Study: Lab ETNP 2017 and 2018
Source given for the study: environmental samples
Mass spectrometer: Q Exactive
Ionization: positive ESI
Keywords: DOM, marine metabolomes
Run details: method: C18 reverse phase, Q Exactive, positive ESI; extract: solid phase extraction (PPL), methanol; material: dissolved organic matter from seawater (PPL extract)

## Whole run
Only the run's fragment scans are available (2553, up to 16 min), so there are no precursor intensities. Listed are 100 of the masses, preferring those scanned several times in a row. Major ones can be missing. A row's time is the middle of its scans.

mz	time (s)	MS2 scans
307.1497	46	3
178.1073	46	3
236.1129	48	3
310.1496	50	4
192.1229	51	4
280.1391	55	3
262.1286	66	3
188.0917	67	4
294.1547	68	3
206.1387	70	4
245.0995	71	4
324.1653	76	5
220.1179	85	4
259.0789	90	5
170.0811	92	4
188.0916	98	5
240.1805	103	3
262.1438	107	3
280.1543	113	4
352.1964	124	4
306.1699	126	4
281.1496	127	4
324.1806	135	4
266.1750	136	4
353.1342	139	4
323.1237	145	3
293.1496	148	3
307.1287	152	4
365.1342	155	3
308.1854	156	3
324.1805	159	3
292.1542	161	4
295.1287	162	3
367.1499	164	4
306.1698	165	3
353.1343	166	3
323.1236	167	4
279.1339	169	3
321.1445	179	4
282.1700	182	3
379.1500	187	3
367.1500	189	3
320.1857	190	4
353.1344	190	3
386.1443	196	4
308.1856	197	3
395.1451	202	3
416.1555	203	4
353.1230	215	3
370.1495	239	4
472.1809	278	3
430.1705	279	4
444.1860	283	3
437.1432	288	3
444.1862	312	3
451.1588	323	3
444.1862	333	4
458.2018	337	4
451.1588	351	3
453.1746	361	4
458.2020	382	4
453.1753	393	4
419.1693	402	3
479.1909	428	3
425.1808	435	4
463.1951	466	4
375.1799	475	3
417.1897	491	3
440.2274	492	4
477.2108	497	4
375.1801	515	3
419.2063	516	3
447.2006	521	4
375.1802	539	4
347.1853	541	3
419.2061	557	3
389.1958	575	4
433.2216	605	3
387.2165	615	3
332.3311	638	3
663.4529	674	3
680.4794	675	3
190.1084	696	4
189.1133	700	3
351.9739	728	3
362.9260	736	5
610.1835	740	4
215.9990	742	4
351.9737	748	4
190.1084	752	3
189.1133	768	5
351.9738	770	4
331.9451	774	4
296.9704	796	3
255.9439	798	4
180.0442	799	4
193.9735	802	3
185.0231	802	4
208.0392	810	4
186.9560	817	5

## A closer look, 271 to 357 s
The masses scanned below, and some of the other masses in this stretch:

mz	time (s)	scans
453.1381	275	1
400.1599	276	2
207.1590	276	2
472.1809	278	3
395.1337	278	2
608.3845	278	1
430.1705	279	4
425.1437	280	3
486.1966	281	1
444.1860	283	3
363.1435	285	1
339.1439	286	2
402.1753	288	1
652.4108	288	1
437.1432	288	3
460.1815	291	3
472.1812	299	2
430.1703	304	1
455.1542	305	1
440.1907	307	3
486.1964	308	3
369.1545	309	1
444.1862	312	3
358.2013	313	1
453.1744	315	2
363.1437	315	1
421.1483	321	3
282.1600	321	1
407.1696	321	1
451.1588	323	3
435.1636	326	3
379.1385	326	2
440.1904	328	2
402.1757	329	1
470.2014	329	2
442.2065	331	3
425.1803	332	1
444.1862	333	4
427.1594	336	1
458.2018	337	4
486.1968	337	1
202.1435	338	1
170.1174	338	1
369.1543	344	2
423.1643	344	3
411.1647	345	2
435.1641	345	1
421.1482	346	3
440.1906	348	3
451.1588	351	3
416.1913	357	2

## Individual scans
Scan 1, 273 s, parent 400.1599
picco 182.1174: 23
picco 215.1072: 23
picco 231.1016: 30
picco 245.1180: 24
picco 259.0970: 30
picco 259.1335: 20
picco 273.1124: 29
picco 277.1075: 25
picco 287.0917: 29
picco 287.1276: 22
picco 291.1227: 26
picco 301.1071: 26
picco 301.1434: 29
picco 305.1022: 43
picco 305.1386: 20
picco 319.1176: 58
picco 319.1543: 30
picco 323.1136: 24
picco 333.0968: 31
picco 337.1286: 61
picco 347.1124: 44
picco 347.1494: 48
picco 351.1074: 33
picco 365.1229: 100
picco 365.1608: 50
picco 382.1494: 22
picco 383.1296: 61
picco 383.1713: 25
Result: Ion formula C18H26NO9+; adduct and structure open.
Annotated peaks: 382.1494 = C18H24NO8+ loss of H2O; 365.1229 = C18H21O8+ loss of H2O + NH3; 351.1074 = C17H19O8+; 347.1124 = C18H19O7+ loss of 2 H2O + NH3; 337.1286 = C17H21O7+ loss of CH5NO2; 333.0968 = C17H17O7+; 319.1176 = C17H19O6+; 305.1386 = C17H21O5+ loss of CH5NO4; 305.1022 = C16H17O6+; 301.1071 = C17H17O5+; 291.1227 = C16H19O5+; 287.1276 = C17H19O4+; 287.0917 = C16H15O5+; 277.1075 = C15H17O5+; 273.1124 = C16H17O4+; 259.1335 = C16H19O3+; 259.0970 = C15H15O4+; 245.1180 = C15H17O3+; 231.1016 = C14H15O3+; 215.1072 = C14H15O2+; 182.1174 = C10H16NO2+

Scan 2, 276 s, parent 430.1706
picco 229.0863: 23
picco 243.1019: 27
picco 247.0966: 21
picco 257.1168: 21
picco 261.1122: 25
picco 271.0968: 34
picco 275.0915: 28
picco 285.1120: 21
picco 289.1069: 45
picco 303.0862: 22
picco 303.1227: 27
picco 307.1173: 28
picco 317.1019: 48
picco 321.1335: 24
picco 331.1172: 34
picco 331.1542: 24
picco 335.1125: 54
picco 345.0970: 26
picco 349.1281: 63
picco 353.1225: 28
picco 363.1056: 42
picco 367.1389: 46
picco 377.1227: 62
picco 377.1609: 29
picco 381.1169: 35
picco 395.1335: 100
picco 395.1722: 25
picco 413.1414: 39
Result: C19H28NO10+; most likely C19H24O10 as [M+NH4]+. No structure assigned.
Annotated peaks: 395.1335 = C19H23O9+ loss of H2O + NH3; 381.1169 = C18H21O9+; 377.1227 = C19H21O8+ loss of 2 H2O + NH3; 367.1389 = C18H23O8+ loss of CH5NO2; 353.1225 = C17H21O8+ loss of C2H7NO2; 349.1281 = C18H21O7+; 345.0970 = C18H17O7+; 335.1125 = C17H19O7+; 331.1172 = C18H19O6+; 321.1335 = C17H21O6+; 317.1019 = C17H17O6+; 307.1173 = C16H19O6+; 303.1227 = C17H19O5+; 303.0862 = C16H15O6+; 289.1069 = C16H17O5+; 285.1120 = C17H17O4+; 271.0968 = C16H15O4+; 261.1122 = C15H17O4+; 257.1168 = C16H17O3+; 247.0966 = C14H15O4+; 229.0863 = C14H13O3+

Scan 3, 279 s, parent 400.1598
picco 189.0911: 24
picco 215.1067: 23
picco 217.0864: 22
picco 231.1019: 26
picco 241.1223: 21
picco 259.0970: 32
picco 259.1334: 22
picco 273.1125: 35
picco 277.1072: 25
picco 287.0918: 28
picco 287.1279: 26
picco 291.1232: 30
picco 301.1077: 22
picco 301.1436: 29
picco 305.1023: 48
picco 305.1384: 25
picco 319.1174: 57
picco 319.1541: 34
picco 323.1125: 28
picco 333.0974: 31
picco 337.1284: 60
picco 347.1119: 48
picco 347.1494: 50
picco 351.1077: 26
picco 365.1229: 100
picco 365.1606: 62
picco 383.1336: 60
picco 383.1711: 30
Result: Ion formula C18H26NO9+; adduct and structure open.
Annotated peaks: 383.1336 = C18H23O9+ loss of NH3; 365.1229 = C18H21O8+ loss of H2O + NH3; 351.1077 = C17H19O8+; 347.1119 = C18H19O7+ loss of 2 H2O + NH3; 337.1284 = C17H21O7+ loss of CH5NO2; 333.0974 = C17H17O7+; 323.1125 = C16H19O7+ loss of C2H7NO2; 319.1174 = C17H19O6+; 305.1384 = C17H21O5+ loss of CH5NO4; 305.1023 = C16H17O6+; 301.1077 = C17H17O5+; 291.1232 = C16H19O5+; 287.1279 = C17H19O4+; 287.0918 = C16H15O5+; 277.1072 = C15H17O5+; 273.1125 = C16H17O4+; 259.1334 = C16H19O3+; 259.0970 = C15H15O4+; 241.1223 = C16H17O2+; 231.1019 = C14H15O3+; 217.0864 = C13H13O3+; 215.1067 = C14H15O2+; 189.0911 = C12H13O2+

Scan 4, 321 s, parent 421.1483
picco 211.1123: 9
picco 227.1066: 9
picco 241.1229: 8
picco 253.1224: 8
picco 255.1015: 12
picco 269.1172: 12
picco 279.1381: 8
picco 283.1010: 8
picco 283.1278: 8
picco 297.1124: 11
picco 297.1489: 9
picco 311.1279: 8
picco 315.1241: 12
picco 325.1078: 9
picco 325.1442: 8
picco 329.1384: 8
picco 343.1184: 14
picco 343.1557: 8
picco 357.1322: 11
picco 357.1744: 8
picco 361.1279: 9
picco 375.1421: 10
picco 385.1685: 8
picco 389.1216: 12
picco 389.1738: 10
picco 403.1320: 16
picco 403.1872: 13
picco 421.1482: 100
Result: Tentative composition C19H26NaO9+. This ion alone may not settle the call.
Annotated peaks: 421.1482 = C19H26NaO9+ precursor; 389.1216 = C18H22NaO8+ loss of CH4O; 375.1421 = C18H24NaO7+ loss of CH2O2; 361.1279 = C19H21O7+; 343.1184 = C19H19O6+; 329.1384 = C19H21O5+; 325.1078 = C19H17O5+; 297.1124 = C18H17O4+; 269.1172 = C17H17O3+; 255.1015 = C16H15O3+; 253.1224 = C17H17O2+; 241.1229 = C16H17O2+; 227.1066 = C15H15O2+; 211.1123 = C15H15O+

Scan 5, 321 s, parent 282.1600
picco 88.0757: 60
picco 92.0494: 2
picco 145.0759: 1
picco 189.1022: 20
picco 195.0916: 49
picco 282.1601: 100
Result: C17H20N3O+; most likely C17H19N3O as [M+H]+. No structure assigned. Class: Benzene and substituted derivatives.
Annotated peaks: 282.1601 = C17H20N3O+ precursor; 195.0916 = C13H11N2+ loss of C4H9NO; 189.1022 = C11H13N2O+ loss of C6H7N; 88.0757 = C4H10NO+

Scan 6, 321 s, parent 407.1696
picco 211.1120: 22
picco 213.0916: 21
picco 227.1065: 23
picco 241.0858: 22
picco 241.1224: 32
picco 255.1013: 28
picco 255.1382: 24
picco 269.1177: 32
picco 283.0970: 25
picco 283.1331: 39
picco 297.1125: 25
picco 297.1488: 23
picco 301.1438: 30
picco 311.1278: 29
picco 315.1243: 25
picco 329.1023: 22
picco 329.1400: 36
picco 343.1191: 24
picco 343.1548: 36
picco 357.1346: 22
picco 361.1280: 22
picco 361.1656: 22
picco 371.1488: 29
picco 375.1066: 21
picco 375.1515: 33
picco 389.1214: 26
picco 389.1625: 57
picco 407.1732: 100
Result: C21H27O8+; most likely C21H26O8 as [M+H]+. No structure assigned.
Annotated peaks: 407.1732 = C21H27O8+ precursor; 371.1488 = C21H23O6+ loss of 2 H2O; 361.1656 = C20H25O6+ loss of CH2O2; 361.1280 = C19H21O7+ loss of C2H6O; 343.1548 = C20H23O5+ loss of CH2O2 + H2O; 329.1023 = C18H17O6+; 311.1278 = C19H19O4+; 301.1438 = C18H21O4+; 297.1488 = C19H21O3+; 297.1125 = C18H17O4+; 283.1331 = C18H19O3+; 269.1177 = C17H17O3+; 255.1382 = C17H19O2+; 255.1013 = C16H15O3+; 241.1224 = C16H17O2+; 241.0858 = C15H13O3+; 227.1065 = C15H15O2+; 213.0916 = C14H13O2+; 211.1120 = C15H15O+

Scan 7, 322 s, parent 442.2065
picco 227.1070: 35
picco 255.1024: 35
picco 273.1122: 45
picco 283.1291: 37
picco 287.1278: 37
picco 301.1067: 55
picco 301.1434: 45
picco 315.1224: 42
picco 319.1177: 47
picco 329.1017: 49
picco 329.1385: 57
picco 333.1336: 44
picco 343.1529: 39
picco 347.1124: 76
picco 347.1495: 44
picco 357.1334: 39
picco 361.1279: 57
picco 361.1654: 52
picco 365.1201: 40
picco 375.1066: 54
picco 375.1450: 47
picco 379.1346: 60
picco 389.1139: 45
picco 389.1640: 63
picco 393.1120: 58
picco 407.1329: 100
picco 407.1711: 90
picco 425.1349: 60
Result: C21H32NO9+; most likely C21H28O9 as [M+NH4]+. No structure assigned. A better scan would help confirm this.
Annotated peaks: 407.1711 = C21H27O8+ loss of H2O + NH3; 375.1450 = C20H23O7+; 361.1654 = C20H25O6+; 361.1279 = C19H21O7+; 357.1334 = C20H21O6+; 347.1495 = C19H23O6+; 347.1124 = C18H19O7+; 343.1529 = C20H23O5+; 333.1336 = C18H21O6+; 329.1385 = C19H21O5+; 329.1017 = C18H17O6+; 315.1224 = C18H19O5+; 301.1434 = C18H21O4+; 227.1070 = C15H15O2+

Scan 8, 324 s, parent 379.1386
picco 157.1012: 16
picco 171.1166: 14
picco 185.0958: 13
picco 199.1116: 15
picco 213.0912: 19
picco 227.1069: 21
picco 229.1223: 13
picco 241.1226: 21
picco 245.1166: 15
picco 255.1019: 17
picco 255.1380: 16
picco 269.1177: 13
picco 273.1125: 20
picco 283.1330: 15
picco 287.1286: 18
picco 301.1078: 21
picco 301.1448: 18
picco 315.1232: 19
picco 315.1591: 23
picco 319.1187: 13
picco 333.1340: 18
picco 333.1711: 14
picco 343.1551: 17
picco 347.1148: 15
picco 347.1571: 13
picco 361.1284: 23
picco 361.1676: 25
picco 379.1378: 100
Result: Tentative composition C19H23O8+.
Annotated peaks: 379.1378 = C19H23O8+ precursor; 361.1284 = C19H21O7+ loss of H2O; 333.1340 = C18H21O6+ loss of CH2O2; 319.1187 = C17H19O6+ loss of C2H4O2; 315.1232 = C18H19O5+ loss of CH2O2 + H2O; 301.1078 = C17H17O5+ loss of C2H6O3; 287.1286 = C17H19O4+ loss of C2H4O4; 283.1330 = C18H19O3+ loss of CH4O5; 273.1125 = C16H17O4+; 269.1177 = C17H17O3+; 255.1380 = C17H19O2+; 255.1019 = C16H15O3+; 245.1166 = C15H17O3+; 241.1226 = C16H17O2+; 229.1223 = C15H17O2+; 227.1069 = C15H15O2+; 213.0912 = C14H13O2+; 199.1116 = C14H15O+; 185.0958 = C13H13O+; 171.1166 = C13H15+; 157.1012 = C12H13+

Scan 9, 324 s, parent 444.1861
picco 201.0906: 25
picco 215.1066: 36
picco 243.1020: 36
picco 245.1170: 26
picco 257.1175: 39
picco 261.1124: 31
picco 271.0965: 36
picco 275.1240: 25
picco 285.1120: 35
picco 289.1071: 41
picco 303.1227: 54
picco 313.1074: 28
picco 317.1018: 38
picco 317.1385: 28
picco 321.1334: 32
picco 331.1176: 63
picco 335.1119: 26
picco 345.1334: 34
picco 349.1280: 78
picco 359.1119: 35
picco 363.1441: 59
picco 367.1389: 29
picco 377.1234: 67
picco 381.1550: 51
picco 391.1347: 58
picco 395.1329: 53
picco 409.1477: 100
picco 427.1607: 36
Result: C20H30NO10+; most likely C20H26O10 as [M+NH4]+. No structure assigned.
Annotated peaks: 427.1607 = C20H27O10+ loss of NH3; 395.1329 = C19H23O9+; 381.1550 = C19H25O8+ loss of CH5NO2; 377.1234 = C19H21O8+; 367.1389 = C18H23O8+ loss of C2H7NO2; 363.1441 = C19H23O7+; 359.1119 = C19H19O7+; 349.1280 = C18H21O7+; 345.1334 = C19H21O6+; 335.1119 = C17H19O7+; 331.1176 = C18H19O6+; 321.1334 = C17H21O6+; 317.1385 = C18H21O5+; 317.1018 = C17H17O6+; 313.1074 = C18H17O5+; 303.1227 = C17H19O5+; 285.1120 = C17H17O4+; 261.1124 = C15H17O4+; 245.1170 = C15H17O3+; 243.1020 = C15H15O3+; 215.1066 = C14H15O2+; 201.0906 = C13H13O2+

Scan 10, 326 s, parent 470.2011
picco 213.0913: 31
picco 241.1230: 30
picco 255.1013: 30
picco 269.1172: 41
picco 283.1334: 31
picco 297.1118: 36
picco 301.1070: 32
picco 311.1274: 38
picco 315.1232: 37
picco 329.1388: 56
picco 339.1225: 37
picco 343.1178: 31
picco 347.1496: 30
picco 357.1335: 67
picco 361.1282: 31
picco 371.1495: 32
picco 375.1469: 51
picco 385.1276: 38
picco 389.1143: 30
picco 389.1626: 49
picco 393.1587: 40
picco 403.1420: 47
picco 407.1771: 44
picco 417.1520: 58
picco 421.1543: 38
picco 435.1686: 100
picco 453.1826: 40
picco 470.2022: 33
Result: Ion formula C22H32NO10+; adduct and structure open. A better scan would help confirm this.

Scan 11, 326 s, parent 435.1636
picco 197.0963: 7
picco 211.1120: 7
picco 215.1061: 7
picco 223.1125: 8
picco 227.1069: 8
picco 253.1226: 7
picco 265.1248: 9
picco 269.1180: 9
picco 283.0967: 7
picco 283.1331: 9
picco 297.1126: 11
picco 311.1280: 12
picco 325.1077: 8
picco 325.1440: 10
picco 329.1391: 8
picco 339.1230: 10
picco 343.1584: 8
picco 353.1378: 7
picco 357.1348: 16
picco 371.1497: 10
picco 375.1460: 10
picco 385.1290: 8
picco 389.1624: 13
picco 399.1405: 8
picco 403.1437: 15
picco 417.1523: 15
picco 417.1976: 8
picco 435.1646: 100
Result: Likely metal adduct ion.

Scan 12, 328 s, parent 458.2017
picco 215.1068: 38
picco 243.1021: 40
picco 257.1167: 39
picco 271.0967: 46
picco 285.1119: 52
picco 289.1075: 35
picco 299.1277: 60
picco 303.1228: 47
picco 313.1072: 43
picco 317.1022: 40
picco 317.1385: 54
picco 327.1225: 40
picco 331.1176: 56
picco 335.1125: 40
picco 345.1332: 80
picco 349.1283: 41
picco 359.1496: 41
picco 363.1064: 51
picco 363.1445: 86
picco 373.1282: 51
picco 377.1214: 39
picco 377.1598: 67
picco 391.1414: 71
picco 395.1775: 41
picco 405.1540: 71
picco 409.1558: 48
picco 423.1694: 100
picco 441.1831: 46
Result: Ion formula C21H32NO10+; adduct and structure open.
Annotated peaks: 405.1540 = C21H25O8+ loss of 2 H2O + NH3; 377.1598 = C20H25O7+; 373.1282 = C20H21O7+; 363.1445 = C19H23O7+; 363.1064 = C18H19O8+; 359.1496 = C20H23O6+; 349.1283 = C18H21O7+; 345.1332 = C19H21O6+; 331.1176 = C18H19O6+; 327.1225 = C19H19O5+; 317.1385 = C18H21O5+; 313.1072 = C18H17O5+; 299.1277 = C18H19O4+; 243.1021 = C15H15O3+; 215.1068 = C14H15O2+

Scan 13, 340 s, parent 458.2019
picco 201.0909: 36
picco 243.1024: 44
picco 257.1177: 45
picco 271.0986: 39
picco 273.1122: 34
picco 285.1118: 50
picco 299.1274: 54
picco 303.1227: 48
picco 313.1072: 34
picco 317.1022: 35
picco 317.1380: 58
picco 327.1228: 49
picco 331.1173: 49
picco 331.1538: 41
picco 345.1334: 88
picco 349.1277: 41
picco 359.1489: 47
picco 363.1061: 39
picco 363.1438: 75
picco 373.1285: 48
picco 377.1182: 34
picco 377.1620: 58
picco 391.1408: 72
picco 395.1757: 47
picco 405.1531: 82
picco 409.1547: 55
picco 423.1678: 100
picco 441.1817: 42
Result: C21H32NO10+; most likely C21H28O10 as [M+NH4]+. No structure assigned.

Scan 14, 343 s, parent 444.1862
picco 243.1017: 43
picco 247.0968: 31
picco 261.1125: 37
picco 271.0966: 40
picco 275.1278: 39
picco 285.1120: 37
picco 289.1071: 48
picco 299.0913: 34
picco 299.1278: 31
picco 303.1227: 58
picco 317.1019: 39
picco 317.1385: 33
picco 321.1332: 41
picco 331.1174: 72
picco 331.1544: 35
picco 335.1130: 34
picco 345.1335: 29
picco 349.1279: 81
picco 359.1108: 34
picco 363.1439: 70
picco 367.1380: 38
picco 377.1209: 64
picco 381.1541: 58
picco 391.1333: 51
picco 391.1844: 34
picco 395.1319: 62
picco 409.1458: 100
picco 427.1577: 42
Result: Ion formula C20H30NO10+; adduct and structure open.
Annotated peaks: 391.1844 = C17H29NO9+•; 381.1541 = C19H25O8+ loss of CH5NO2; 367.1380 = C18H23O8+ loss of C2H7NO2; 363.1439 = C19H23O7+; 349.1279 = C18H21O7+; 345.1335 = C19H21O6+; 335.1130 = C17H19O7+; 331.1544 = C19H23O5+; 331.1174 = C18H19O6+; 321.1332 = C17H21O6+; 317.1385 = C18H21O5+; 317.1019 = C17H17O6+; 303.1227 = C17H19O5+; 299.1278 = C18H19O4+; 299.0913 = C17H15O5+; 285.1120 = C17H17O4+; 275.1278 = C16H19O4+; 261.1125 = C15H17O4+; 247.0968 = C14H15O4+; 243.1017 = C15H15O3+

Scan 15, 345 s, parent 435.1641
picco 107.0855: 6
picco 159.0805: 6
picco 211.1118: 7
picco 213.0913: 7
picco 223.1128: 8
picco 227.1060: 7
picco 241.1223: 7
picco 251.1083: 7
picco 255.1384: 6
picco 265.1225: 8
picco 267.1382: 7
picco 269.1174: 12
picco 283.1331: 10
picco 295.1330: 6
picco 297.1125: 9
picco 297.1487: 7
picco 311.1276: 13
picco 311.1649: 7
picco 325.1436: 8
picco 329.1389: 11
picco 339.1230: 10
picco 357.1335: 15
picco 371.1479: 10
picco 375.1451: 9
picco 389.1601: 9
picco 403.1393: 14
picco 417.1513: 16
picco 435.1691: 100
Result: Likely metal adduct ion.

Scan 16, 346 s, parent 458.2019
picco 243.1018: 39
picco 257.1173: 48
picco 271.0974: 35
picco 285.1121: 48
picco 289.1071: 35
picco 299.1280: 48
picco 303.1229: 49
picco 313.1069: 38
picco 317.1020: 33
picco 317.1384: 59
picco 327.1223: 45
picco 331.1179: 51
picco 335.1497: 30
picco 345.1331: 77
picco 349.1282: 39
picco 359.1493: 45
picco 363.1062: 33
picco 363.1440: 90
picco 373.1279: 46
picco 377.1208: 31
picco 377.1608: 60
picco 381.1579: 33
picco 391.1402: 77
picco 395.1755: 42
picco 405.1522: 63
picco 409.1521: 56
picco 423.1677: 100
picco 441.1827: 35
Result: C21H32NO10+; most likely C21H28O10 as [M+NH4]+. No structure assigned.

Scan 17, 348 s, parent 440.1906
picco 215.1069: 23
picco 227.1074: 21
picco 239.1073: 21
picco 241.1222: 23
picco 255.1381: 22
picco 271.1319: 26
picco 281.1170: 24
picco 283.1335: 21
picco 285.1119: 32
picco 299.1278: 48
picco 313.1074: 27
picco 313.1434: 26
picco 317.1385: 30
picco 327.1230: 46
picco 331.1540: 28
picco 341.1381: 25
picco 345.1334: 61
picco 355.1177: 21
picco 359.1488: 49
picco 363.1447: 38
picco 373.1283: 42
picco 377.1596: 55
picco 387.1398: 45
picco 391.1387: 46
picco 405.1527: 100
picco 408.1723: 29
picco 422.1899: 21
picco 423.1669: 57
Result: C21H30NO9+; most likely C21H26O9 as [M+NH4]+. No structure assigned.
Annotated peaks: 391.1387 = C20H23O8+; 377.1596 = C20H25O7+ loss of CH5NO2; 373.1283 = C20H21O7+; 363.1447 = C19H23O7+ loss of C2H7NO2; 359.1488 = C20H23O6+; 355.1177 = C20H19O6+; 345.1334 = C19H21O6+; 341.1381 = C20H21O5+; 331.1540 = C19H23O5+; 327.1230 = C19H19O5+; 317.1385 = C18H21O5+; 313.1434 = C19H21O4+; 313.1074 = C18H17O5+; 299.1278 = C18H19O4+; 283.1335 = C18H19O3+; 281.1170 = C18H17O3+; 255.1381 = C17H19O2+; 241.1222 = C16H17O2+; 239.1073 = C16H15O2+; 227.1074 = C15H15O2+; 215.1069 = C14H15O2+

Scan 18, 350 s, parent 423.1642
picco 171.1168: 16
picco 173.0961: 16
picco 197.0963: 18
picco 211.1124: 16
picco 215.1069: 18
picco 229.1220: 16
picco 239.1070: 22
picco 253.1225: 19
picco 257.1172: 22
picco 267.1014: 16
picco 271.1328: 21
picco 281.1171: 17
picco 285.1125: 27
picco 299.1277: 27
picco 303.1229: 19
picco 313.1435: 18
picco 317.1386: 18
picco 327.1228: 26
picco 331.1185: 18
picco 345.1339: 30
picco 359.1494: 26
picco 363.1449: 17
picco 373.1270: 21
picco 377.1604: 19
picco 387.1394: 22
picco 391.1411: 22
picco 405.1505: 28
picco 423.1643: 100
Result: C21H27O9+; most likely C21H26O9 as [M+H]+. No structure assigned.
Annotated peaks: 423.1643 = C21H27O9+ precursor; 377.1604 = C20H25O7+ loss of CH2O2; 363.1449 = C19H23O7+ loss of C2H4O2; 359.1494 = C20H23O6+ loss of CH2O2 + H2O; 345.1339 = C19H21O6+ loss of C2H6O3; 331.1185 = C18H19O6+ loss of C3H8O3; 327.1228 = C19H19O5+; 317.1386 = C18H21O5+; 313.1435 = C19H21O4+; 303.1229 = C17H19O5+; 299.1277 = C18H19O4+; 285.1125 = C17H17O4+; 281.1171 = C18H17O3+; 271.1328 = C17H19O3+; 257.1172 = C16H17O3+; 253.1225 = C17H17O2+; 239.1070 = C16H15O2+; 229.1220 = C15H17O2+; 215.1069 = C14H15O2+; 211.1124 = C15H15O+; 197.0963 = C14H13O+; 173.0961 = C12H13O+; 171.1168 = C13H15+

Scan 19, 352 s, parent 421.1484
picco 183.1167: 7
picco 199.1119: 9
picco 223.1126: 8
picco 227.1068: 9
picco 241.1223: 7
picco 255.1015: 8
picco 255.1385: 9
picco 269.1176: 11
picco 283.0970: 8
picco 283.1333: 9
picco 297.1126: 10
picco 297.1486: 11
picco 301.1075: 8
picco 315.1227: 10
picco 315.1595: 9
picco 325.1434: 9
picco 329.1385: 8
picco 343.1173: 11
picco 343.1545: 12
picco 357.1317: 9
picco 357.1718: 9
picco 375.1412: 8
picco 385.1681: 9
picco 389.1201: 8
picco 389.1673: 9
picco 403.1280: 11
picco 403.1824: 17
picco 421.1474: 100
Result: Tentative composition C21H25O9+. A better scan would help confirm this.
Annotated peaks: 421.1474 = C21H25O9+ precursor; 343.1545 = C20H23O5+ loss of CH2O4; 343.1173 = C19H19O6+ loss of C2H6O3; 329.1385 = C19H21O5+ loss of C2H4O4; 325.1434 = C20H21O4+ loss of CH4O5; 315.1595 = C19H23O4+; 315.1227 = C18H19O5+; 301.1075 = C17H17O5+; 297.1486 = C19H21O3+; 297.1126 = C18H17O4+; 283.1333 = C18H19O3+; 283.0970 = C17H15O4+; 269.1176 = C17H17O3+; 255.1385 = C17H19O2+; 255.1015 = C16H15O3+; 241.1223 = C16H17O2+; 227.1068 = C15H15O2+; 223.1126 = C16H15O+; 199.1119 = C14H15O+; 183.1167 = C14H15+

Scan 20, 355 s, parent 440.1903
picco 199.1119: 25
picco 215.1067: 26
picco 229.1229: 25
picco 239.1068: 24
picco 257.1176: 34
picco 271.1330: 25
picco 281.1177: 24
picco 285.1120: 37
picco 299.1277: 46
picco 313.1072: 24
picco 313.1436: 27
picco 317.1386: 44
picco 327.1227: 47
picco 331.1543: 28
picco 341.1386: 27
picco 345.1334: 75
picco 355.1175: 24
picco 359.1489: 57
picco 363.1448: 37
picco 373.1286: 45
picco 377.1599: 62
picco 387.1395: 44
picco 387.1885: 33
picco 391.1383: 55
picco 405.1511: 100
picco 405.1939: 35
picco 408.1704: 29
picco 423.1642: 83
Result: Ion formula C21H30NO9+; adduct and structure open.
Annotated peaks: 423.1642 = C21H27O9+ loss of NH3; 391.1383 = C20H23O8+; 387.1885 = C18H29NO8+•; 377.1599 = C20H25O7+ loss of CH5NO2; 373.1286 = C20H21O7+; 363.1448 = C19H23O7+ loss of C2H7NO2; 359.1489 = C20H23O6+; 355.1175 = C20H19O6+; 345.1334 = C19H21O6+; 341.1386 = C20H21O5+; 331.1543 = C19H23O5+; 327.1227 = C19H19O5+; 317.1386 = C18H21O5+; 313.1436 = C19H21O4+; 313.1072 = C18H17O5+; 299.1277 = C18H19O4+; 281.1177 = C18H17O3+; 271.1330 = C17H19O3+; 257.1176 = C16H17O3+; 239.1068 = C16H15O2+; 229.1229 = C15H17O2+; 215.1067 = C14H15O2+; 199.1119 = C14H15O+

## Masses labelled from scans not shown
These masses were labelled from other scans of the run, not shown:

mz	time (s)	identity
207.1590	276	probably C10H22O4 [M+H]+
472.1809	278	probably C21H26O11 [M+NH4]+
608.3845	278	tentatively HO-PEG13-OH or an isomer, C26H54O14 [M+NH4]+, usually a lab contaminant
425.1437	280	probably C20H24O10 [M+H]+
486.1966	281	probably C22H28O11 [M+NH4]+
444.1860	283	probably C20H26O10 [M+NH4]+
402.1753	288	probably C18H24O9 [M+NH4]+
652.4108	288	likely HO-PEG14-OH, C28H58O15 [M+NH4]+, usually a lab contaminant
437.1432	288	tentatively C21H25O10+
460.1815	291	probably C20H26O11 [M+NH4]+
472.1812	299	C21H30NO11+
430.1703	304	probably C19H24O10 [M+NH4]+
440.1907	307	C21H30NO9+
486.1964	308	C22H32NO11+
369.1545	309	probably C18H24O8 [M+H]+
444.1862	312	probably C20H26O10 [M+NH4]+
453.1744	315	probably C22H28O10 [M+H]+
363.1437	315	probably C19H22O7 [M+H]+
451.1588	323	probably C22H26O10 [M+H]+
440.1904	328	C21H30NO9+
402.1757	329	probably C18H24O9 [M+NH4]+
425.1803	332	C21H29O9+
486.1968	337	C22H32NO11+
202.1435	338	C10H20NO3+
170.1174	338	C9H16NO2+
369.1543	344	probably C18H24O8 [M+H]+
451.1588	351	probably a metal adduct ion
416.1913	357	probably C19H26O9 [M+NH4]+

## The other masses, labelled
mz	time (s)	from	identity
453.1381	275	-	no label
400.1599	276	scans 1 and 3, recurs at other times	C18H26NO9+ (perhaps background, or a peak's tail)
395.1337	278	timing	probably [M+H-H2O]+ of the molecule that gives 430.1705 (C19H24O10)
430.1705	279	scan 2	probably C19H24O10 [M+NH4]+
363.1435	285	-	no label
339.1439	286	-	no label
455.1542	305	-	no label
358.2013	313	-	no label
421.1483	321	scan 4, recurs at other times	tentatively C19H26NaO9+ (perhaps background, or a peak's tail)
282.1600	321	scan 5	probably C17H19N3O [M+H]+
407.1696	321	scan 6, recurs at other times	probably C21H26O8 [M+H]+ (perhaps background, or a peak's tail)
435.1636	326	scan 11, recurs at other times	probably a metal adduct ion (perhaps background, or a peak's tail)
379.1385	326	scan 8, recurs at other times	tentatively C19H23O8+ (perhaps background, or a peak's tail)
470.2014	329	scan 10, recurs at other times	probably C22H32NO10+ (perhaps background, or a peak's tail)
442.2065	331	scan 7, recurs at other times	probably C21H28O9 [M+NH4]+ (perhaps background, or a peak's tail)
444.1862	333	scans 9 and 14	probably C20H26O10 [M+NH4]+
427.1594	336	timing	probably [M+H]+ of the molecule that gives 444.1862 (C20H26O10)
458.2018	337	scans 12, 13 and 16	probably C21H28O10 [M+NH4]+
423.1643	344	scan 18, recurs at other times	probably C21H26O9 [M+H]+ (perhaps background, or a peak's tail)
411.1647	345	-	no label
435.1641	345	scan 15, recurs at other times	probably a metal adduct ion (perhaps background, or a peak's tail)
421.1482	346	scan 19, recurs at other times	tentatively C21H25O9+ (perhaps background, or a peak's tail)
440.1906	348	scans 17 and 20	probably C21H26O9 [M+NH4]+

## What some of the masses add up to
- At 279 s, 2 masses probably come from one molecule, C19H24O10: 430.1705 [M+NH4]+ and 395.1337 [M+H-H2O]+.
- At 333 s, 2 masses probably come from one molecule, C20H26O10: 444.1862 [M+NH4]+ and 427.1594 [M+H]+.